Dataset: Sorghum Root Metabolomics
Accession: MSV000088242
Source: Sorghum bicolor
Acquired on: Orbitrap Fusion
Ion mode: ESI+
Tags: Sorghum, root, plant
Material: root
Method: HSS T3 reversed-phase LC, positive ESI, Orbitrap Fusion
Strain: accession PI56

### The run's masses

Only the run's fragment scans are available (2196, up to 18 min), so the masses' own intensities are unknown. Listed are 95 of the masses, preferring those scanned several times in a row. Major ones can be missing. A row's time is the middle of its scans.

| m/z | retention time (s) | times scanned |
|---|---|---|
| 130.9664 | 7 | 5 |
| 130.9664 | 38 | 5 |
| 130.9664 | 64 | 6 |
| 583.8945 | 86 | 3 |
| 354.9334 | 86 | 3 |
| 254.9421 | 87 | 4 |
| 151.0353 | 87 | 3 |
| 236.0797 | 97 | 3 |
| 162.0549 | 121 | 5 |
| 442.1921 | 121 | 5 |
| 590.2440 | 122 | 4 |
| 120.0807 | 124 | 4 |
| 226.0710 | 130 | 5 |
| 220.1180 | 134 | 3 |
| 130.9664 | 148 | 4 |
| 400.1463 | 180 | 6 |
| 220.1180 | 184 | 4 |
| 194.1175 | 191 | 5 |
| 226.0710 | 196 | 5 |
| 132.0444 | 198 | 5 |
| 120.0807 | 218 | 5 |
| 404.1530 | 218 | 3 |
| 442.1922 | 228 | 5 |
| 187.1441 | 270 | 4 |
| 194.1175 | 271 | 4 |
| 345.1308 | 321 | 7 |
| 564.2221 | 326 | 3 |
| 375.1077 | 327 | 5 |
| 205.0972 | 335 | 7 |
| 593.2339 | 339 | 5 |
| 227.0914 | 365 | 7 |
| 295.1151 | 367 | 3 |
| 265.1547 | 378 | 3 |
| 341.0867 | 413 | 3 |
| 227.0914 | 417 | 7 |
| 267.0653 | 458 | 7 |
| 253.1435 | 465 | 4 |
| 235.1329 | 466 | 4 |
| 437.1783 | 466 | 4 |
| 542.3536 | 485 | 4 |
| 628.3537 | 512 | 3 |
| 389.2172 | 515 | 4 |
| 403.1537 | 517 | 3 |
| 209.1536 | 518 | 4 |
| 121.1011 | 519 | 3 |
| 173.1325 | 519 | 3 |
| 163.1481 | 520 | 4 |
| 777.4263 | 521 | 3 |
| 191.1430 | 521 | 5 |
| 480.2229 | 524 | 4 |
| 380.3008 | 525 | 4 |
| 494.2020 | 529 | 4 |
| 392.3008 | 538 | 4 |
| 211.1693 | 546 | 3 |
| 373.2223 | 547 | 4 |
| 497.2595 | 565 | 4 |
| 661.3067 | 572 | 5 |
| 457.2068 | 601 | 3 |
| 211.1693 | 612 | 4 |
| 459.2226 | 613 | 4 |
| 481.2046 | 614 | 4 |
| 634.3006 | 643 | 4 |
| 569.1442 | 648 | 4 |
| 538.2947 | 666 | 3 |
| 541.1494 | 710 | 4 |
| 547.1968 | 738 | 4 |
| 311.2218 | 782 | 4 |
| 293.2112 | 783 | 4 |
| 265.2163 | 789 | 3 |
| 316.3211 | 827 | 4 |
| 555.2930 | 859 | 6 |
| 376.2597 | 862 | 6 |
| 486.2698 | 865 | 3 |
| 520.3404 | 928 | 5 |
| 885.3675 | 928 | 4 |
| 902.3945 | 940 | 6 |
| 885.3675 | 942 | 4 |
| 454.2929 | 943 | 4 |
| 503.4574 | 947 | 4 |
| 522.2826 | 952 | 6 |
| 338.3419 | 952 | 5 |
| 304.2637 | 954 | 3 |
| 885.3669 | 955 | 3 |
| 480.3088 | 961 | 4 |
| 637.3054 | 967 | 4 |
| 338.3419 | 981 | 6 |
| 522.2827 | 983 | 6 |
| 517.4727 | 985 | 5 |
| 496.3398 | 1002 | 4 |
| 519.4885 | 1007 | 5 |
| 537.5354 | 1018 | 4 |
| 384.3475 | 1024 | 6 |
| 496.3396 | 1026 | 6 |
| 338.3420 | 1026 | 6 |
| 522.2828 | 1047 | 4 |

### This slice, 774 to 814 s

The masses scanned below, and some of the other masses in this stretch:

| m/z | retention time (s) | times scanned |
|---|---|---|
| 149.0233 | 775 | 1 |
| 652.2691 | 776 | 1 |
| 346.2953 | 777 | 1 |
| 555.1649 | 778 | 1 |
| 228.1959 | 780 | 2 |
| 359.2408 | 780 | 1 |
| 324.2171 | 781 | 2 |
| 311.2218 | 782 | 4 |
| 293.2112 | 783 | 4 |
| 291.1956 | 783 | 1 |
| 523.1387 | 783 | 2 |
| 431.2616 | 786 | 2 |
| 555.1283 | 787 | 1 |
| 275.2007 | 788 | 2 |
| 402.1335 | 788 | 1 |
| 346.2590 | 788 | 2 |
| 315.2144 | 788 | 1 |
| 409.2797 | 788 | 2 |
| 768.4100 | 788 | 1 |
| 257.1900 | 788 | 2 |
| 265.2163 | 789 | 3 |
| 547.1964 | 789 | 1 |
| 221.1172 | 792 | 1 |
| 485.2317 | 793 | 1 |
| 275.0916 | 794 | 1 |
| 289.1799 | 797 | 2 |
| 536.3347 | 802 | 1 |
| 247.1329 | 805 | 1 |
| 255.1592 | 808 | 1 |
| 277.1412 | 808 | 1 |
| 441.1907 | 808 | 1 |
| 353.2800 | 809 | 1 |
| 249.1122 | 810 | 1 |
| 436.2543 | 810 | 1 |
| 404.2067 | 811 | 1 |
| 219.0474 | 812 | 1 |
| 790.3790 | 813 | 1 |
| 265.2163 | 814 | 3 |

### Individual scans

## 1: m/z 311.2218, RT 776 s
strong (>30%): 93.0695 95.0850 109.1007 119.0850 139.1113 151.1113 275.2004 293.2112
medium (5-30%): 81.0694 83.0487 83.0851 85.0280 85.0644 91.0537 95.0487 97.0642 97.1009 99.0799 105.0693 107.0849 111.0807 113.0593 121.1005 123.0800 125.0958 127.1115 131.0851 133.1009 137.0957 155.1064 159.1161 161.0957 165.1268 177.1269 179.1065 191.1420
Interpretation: The ion is C18H31O4+.
Annotated peaks:
275.2004: C18H27O2+ loss of 2 H2O
191.1420: C13H19O+
179.1065: C11H15O2+
177.1269: C12H17O+
165.1268: C11H17O+
161.0957: C11H13O+
159.1161: C12H15+
155.1064: C9H15O2+
151.1113: C10H15O+
139.1113: C9H15O+
137.0957: C9H13O+
133.1009: C10H13+
131.0851: C10H11+
127.1115: C8H15O+
125.0958: C8H13O+
123.0800: C8H11O+
121.1005: C9H13+
119.0850: C9H11+
113.0593: C6H9O2+
111.0807: C7H11O+
109.1007: C8H13+
107.0849: C8H11+
105.0693: C8H9+
99.0799: C6H11O+
97.1009: C7H13+
97.0642: C6H9O+
95.0850: C7H11+
95.0487: C6H7O+
93.0695: C7H9+
91.0537: C7H7+
85.0644: C5H9O+
85.0280: C4H5O2+
83.0851: C6H11+
83.0487: C5H7O+
81.0694: C6H9+

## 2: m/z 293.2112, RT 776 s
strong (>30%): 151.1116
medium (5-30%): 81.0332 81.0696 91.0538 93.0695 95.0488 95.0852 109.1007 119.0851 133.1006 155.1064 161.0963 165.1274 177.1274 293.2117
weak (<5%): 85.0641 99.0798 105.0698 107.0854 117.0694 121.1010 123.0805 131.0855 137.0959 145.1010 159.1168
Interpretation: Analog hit: FA 18:3;O | [M+H-H2O]+ | delta +15.9949 | +O. That gives C18H29O3+. The formula is firmer than the structure.
Annotated peaks:
293.2117: precursor
177.1274: C12H17O+
165.1274: C11H17O+
161.0963: C11H13O+
159.1168: C12H15+
151.1116: C10H15O+
145.1010: C11H13+
137.0959: C9H13O+
133.1006: C10H13+
131.0855: C10H11+
123.0805: C8H11O+
121.1010: C9H13+
119.0851: C9H11+
117.0694: C9H9+
109.1007: C8H13+
107.0854: C8H11+
105.0698: C8H9+
99.0798: C6H11O+
95.0852: C7H11+
95.0488: C6H7O+
93.0695: C7H9+
91.0538: C7H7+
85.0641: C5H9O+
81.0696: C6H9+
81.0332: C5H5O+

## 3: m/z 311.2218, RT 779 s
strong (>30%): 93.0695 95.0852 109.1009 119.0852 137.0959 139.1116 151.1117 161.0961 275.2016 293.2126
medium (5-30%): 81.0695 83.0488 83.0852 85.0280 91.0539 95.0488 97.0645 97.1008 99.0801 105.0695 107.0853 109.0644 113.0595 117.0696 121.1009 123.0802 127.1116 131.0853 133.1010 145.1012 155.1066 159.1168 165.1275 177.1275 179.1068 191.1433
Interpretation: The ion is C18H31O4+.
Annotated peaks:
191.1433: C13H19O+
179.1068: C11H15O2+
177.1275: C12H17O+
165.1275: C11H17O+
161.0961: C11H13O+
159.1168: C12H15+
155.1066: C9H15O2+
151.1117: C10H15O+
145.1012: C11H13+
139.1116: C9H15O+
137.0959: C9H13O+
133.1010: C10H13+
131.0853: C10H11+
127.1116: C8H15O+
123.0802: C8H11O+
121.1009: C9H13+
119.0852: C9H11+
117.0696: C9H9+
113.0595: C6H9O2+
109.1009: C8H13+
109.0644: C7H9O+
107.0853: C8H11+
105.0695: C8H9+
99.0801: C6H11O+
97.1008: C7H13+
97.0645: C6H9O+
95.0852: C7H11+
95.0488: C6H7O+
93.0695: C7H9+
91.0539: C7H7+
85.0280: C4H5O2+
83.0852: C6H11+
83.0488: C5H7O+
81.0695: C6H9+

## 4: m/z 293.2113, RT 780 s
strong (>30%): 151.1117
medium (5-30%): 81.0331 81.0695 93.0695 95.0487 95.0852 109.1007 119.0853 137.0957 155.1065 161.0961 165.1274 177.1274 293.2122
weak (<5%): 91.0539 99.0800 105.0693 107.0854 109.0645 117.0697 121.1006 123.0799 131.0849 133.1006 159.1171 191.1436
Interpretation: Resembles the [M+H-H2O]+ spectrum of FA 18:3;O (m/z 277.2162); the precursor differs by +O. That gives C18H29O3+. Treat the relationship as a lead only.
Annotated peaks:
293.2122: precursor
177.1274: C12H17O+
165.1274: C11H17O+
161.0961: C11H13O+
159.1171: C12H15+
151.1117: C10H15O+
137.0957: C9H13O+
133.1006: C10H13+
131.0849: C10H11+
123.0799: C8H11O+
121.1006: C9H13+
119.0853: C9H11+
117.0697: C9H9+
109.1007: C8H13+
109.0645: C7H9O+
107.0854: C8H11+
105.0693: C8H9+
99.0800: C6H11O+
95.0852: C7H11+
95.0487: C6H7O+
93.0695: C7H9+
91.0539: C7H7+
81.0695: C6H9+

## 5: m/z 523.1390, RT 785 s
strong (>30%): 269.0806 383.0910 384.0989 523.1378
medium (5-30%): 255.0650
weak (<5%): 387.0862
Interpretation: Ion formula probably C31H23O8+.
Annotated peaks:
523.1378: precursor
384.0989: C24H16O5+•
383.0910: C24H15O5+
269.0806: C16H13O4+
255.0650: C15H11O4+

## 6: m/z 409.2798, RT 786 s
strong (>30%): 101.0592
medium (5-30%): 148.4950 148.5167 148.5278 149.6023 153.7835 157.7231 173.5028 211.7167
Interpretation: Ion formula probably C20H41O8+. This scan alone may not settle the call.
Annotated peaks:
101.0592: C5H9O2+

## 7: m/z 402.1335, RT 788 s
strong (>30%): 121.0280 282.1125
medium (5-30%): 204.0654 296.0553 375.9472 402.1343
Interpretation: Ion formula probably C24H20NO5+.
Annotated peaks:
402.1343: precursor
296.0553: C16H10NO5+
282.1125: C17H16NO3+
204.0654: C11H10NO3+
121.0280: C7H5O2+
Candidates for C24H19NO5 [M+H]+, with the chance of each:
COc1ccc(C(C#N)=Cc2ccc(OC(=O)C=Cc3ccco3)cc2)cc1OC, p=20%
other, p=80%

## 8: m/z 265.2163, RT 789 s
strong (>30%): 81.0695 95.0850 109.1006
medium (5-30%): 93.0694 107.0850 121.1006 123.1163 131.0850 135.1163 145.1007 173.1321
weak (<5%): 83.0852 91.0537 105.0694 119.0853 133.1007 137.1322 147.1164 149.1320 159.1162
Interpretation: The ion is C17H29O2+.
Annotated peaks:
149.1320: C11H17+
145.1007: C11H13+
135.1163: C10H15+
133.1007: C10H13+
131.0850: C10H11+
123.1163: C9H15+
121.1006: C9H13+
109.1006: C8H13+
107.0850: C8H11+
105.0694: C8H9+
95.0850: C7H11+
93.0694: C7H9+
81.0695: C6H9+

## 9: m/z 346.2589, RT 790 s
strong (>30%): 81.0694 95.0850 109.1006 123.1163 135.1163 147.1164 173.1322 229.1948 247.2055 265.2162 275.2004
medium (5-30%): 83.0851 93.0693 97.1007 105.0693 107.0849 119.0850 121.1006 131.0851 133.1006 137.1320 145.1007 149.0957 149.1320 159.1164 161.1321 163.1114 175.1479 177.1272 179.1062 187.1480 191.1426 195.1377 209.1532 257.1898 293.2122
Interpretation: Ion C18H36NO5+, likely [M+NH4]+ of C18H32O5; structure open. Likely class: Fatty Acyls.
Annotated peaks:
275.2004: C18H27O2+
265.2162: C17H29O2+
257.1898: C18H25O+
247.2055: C17H27O+
229.1948: C17H25+
187.1480: C14H19+
179.1062: C11H15O2+
177.1272: C12H17O+
175.1479: C13H19+
173.1322: C13H17+
163.1114: C11H15O+
161.1321: C12H17+
159.1164: C12H15+
149.1320: C11H17+
149.0957: C10H13O+
147.1164: C11H15+
145.1007: C11H13+
137.1320: C10H17+
135.1163: C10H15+
133.1006: C10H13+
131.0851: C10H11+
123.1163: C9H15+
121.1006: C9H13+
119.0850: C9H11+
109.1006: C8H13+
107.0849: C8H11+
105.0693: C8H9+
97.1007: C7H13+
95.0850: C7H11+
93.0693: C7H9+
83.0851: C6H11+
81.0694: C6H9+

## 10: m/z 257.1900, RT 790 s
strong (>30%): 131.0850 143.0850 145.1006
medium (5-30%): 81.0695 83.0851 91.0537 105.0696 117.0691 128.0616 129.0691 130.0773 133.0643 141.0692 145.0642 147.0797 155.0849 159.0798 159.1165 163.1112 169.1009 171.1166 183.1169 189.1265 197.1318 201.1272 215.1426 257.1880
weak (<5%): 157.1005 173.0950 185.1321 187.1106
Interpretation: The ion is C18H25O+.
Annotated peaks:
257.1880: precursor
215.1426: C15H19O+ loss of C3H6
201.1272: C14H17O+ loss of C4H8
197.1318: C15H17+ loss of C3H8O
189.1265: C13H17O+ loss of C5H8
187.1106: C13H15O+ loss of C5H10
183.1169: C14H15+ loss of C4H10O
171.1166: C13H15+ loss of C5H10O
169.1009: C13H13+ loss of C5H12O
163.1112: C11H15O+ loss of C7H10
159.1165: C12H15+ loss of C6H10O
159.0798: C11H11O+ loss of C7H14
157.1005: C12H13+
155.0849: C12H11+
147.0797: C10H11O+
145.1006: C11H13+
145.0642: C10H9O+
143.0850: C11H11+
141.0692: C11H9+
133.0643: C9H9O+
131.0850: C10H11+
129.0691: C10H9+
117.0691: C9H9+
105.0696: C8H9+
91.0537: C7H7+
83.0851: C6H11+
81.0695: C6H9+

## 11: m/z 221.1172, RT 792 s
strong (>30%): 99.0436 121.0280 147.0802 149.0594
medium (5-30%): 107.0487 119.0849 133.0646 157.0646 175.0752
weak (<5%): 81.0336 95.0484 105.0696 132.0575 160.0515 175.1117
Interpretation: The ion is C13H17O3+.
Annotated peaks:
175.1117: C12H15O+ loss of CH2O2
175.0752: C11H11O2+ loss of C2H6O
157.0646: C11H9O+
149.0594: C9H9O2+ loss of C4H8O
147.0802: C10H11O+ loss of C3H6O2
133.0646: C9H9O+ loss of C4H8O2
121.0280: C7H5O2+
119.0849: C9H11+
107.0487: C7H7O+
105.0696: C8H9+
99.0436: C5H7O2+

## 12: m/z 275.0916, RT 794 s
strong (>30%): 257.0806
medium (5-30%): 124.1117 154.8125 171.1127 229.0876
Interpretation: Ion C15H15O5+, likely [M+H]+ of C15H14O5; structure open.
Annotated peaks:
257.0806: C15H13O4+ loss of H2O
Candidates for C15H14O5 [M+H]+, with the chance of each:
(R)Semivioxanthin, COc1cc(O)c2c(O)c3c(cc2c1)CC(C)OC3=O, p=37%
other, p=63%

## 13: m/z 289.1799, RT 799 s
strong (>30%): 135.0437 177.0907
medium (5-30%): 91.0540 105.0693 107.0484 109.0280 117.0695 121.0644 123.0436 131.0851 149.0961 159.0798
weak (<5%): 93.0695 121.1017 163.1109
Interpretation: The ion is C18H25O3+.
Annotated peaks:
177.0907: C11H13O2+
163.1109: C11H15O+
159.0798: C11H11O+
149.0961: C10H13O+
135.0437: C8H7O2+
131.0851: C10H11+
123.0436: C7H7O2+
121.0644: C8H9O+
117.0695: C9H9+
109.0280: C6H5O2+
107.0484: C7H7O+
105.0693: C8H9+
93.0695: C7H9+
91.0540: C7H7+

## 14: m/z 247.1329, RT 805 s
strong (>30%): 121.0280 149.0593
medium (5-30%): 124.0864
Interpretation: The ion is C15H19O3+.
Annotated peaks:
149.0593: C9H9O2+ loss of C6H10O
121.0280: C7H5O2+

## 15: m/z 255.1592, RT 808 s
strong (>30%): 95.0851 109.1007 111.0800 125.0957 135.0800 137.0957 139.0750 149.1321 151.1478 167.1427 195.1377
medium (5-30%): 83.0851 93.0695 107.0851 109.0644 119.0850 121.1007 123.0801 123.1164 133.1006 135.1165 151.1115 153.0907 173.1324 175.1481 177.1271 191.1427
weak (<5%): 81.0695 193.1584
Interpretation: The ion is C14H23O4+.
Annotated peaks:
195.1377: C12H19O2+ loss of C2H4O2
193.1584: C13H21O+ loss of CH2O3
191.1427: C13H19O+ loss of CH2O2 + H2O
177.1271: C12H17O+ loss of C2H6O3
175.1481: C13H19+ loss of CH4O4
173.1324: C13H17+
167.1427: C11H19O+ loss of C3H4O3
153.0907: C9H13O2+
151.1478: C11H19+
151.1115: C10H15O+
149.1321: C11H17+
139.0750: C8H11O2+
137.0957: C9H13O+
135.1165: C10H15+
135.0800: C9H11O+
133.1006: C10H13+
125.0957: C8H13O+
123.1164: C9H15+
123.0801: C8H11O+
121.1007: C9H13+
119.0850: C9H11+
111.0800: C7H11O+
109.1007: C8H13+
109.0644: C7H9O+
107.0851: C8H11+
95.0851: C7H11+
93.0695: C7H9+
83.0851: C6H11+

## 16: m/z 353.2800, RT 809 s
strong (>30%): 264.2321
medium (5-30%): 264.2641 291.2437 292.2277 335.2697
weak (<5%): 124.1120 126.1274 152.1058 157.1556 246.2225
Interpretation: Ion C20H37N2O3+, likely [M+H]+ of C20H36N2O3; structure open.
Annotated peaks:
264.2321: C17H30NO+ loss of C3H7NO2
Candidates for C20H36N2O3 [M+H]+, with the chance of each:
C=C(CC1CC(=O)N(CCNCCO)C1=O)CC(C)(C)CC(C)(C)C, p=8%
CCCCCCc1cc(CCCCCCCCC(=O)NCCO)on1 (in silico), p=3%
other, p=89%

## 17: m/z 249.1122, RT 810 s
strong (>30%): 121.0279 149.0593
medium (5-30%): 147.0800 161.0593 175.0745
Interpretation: Ion C14H17O4+, likely [M+H]+ of C14H16O4; structure open. Likely class: Organooxygen compounds.
Annotated peaks:
175.0745: C11H11O2+ loss of C3H6O2
161.0593: C10H9O2+ loss of C4H8O2
149.0593: C9H9O2+
147.0800: C10H11O+
121.0279: C7H5O2+

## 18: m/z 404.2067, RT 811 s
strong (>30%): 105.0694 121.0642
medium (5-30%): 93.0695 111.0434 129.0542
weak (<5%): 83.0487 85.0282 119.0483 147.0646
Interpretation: Ion C22H30NO6+, likely [M+NH4]+ of C22H26O6; structure open.
Annotated peaks:
129.0542: C6H9O3+
121.0642: C8H9O+
111.0434: C6H7O2+
105.0694: C8H9+
93.0695: C7H9+
83.0487: C5H7O+
Candidates for C22H26O6 [M+NH4]+, with the chance of each:
Cc1ccc(C2OC3COC(c4ccc(C)cc4)OC3C(C(O)CO)O2)cc1, p=47%
Cc1ccc(C2OCC(C(O)C(O)C3COC(c4ccc(C)cc4)O3)O2)cc1, p=9%
Cc1ccccc1C1OC2COC(c3ccccc3C)OC2C(C(O)CO)O1, p=4%
Cc1ccc(C2OCC(C3OC(c4ccc(C)cc4)OC3C(O)CO)O2)cc1, p=3%
other, p=37%

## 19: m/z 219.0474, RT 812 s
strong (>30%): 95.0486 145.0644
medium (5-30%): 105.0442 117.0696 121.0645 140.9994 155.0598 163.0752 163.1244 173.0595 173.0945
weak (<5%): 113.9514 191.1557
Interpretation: The ion is C12H11O2S+.
Annotated peaks:
173.0595: C11H9O2+ loss of CH2S
145.0644: C10H9O+ loss of C2H2OS
140.9994: C6H5O2S+ loss of C6H6
121.0645: C8H9O+ loss of C4H2OS
117.0696: C9H9+
95.0486: C6H7O+

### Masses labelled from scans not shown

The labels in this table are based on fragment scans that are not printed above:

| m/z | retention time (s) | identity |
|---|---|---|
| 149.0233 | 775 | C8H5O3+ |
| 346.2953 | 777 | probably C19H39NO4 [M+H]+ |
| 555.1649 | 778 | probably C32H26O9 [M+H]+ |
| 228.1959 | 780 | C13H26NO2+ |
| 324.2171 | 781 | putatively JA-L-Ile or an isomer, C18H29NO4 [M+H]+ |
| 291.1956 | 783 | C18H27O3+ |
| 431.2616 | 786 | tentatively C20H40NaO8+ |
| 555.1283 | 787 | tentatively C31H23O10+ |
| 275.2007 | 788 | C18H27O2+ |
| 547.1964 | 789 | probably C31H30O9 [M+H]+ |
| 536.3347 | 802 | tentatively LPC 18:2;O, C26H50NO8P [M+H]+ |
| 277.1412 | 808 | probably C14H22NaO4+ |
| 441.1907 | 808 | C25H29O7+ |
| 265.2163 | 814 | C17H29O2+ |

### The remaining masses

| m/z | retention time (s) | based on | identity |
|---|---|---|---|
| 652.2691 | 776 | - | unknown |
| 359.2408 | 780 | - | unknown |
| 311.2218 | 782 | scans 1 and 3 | C18H31O4+ |
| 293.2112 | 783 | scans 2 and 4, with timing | probably [M+H-2H2O]+ of the molecule that gives 346.2590 (C18H32O5) |
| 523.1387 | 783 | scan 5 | tentatively C31H23O8+ |
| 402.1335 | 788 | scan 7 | tentatively C24H20NO5+ |
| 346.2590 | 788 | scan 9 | probably C18H32O5 [M+NH4]+ |
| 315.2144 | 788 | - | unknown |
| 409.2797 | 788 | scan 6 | tentatively C20H41O8+ |
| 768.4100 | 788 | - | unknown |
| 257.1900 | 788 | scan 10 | C18H25O+ |
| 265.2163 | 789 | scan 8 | C17H29O2+ |
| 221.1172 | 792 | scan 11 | C13H17O3+ |
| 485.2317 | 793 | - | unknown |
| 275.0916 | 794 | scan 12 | probably C15H14O5 [M+H]+ |
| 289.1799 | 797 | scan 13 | C18H25O3+ |
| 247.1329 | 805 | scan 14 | C15H19O3+ |
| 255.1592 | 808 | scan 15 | C14H23O4+ |
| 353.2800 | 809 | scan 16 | probably C20H36N2O3 [M+H]+ |
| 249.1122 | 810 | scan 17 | probably C14H16O4 [M+H]+ |
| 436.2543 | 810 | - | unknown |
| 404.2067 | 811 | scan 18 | probably C22H26O6 [M+NH4]+ |
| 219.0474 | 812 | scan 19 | C12H11O2S+ |
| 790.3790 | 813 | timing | probably [2M+NH4]+ of the molecule that gives 404.2067 (C22H26O6) |

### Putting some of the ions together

- At 788 s, 2 masses probably come from one molecule, C18H32O5: 346.2590 [M+NH4]+ and 293.2112 [M+H-2H2O]+.
- At 811 s, 2 masses probably come from one molecule, C22H26O6: 404.2067 [M+NH4]+ and 790.3790 [2M+NH4]+.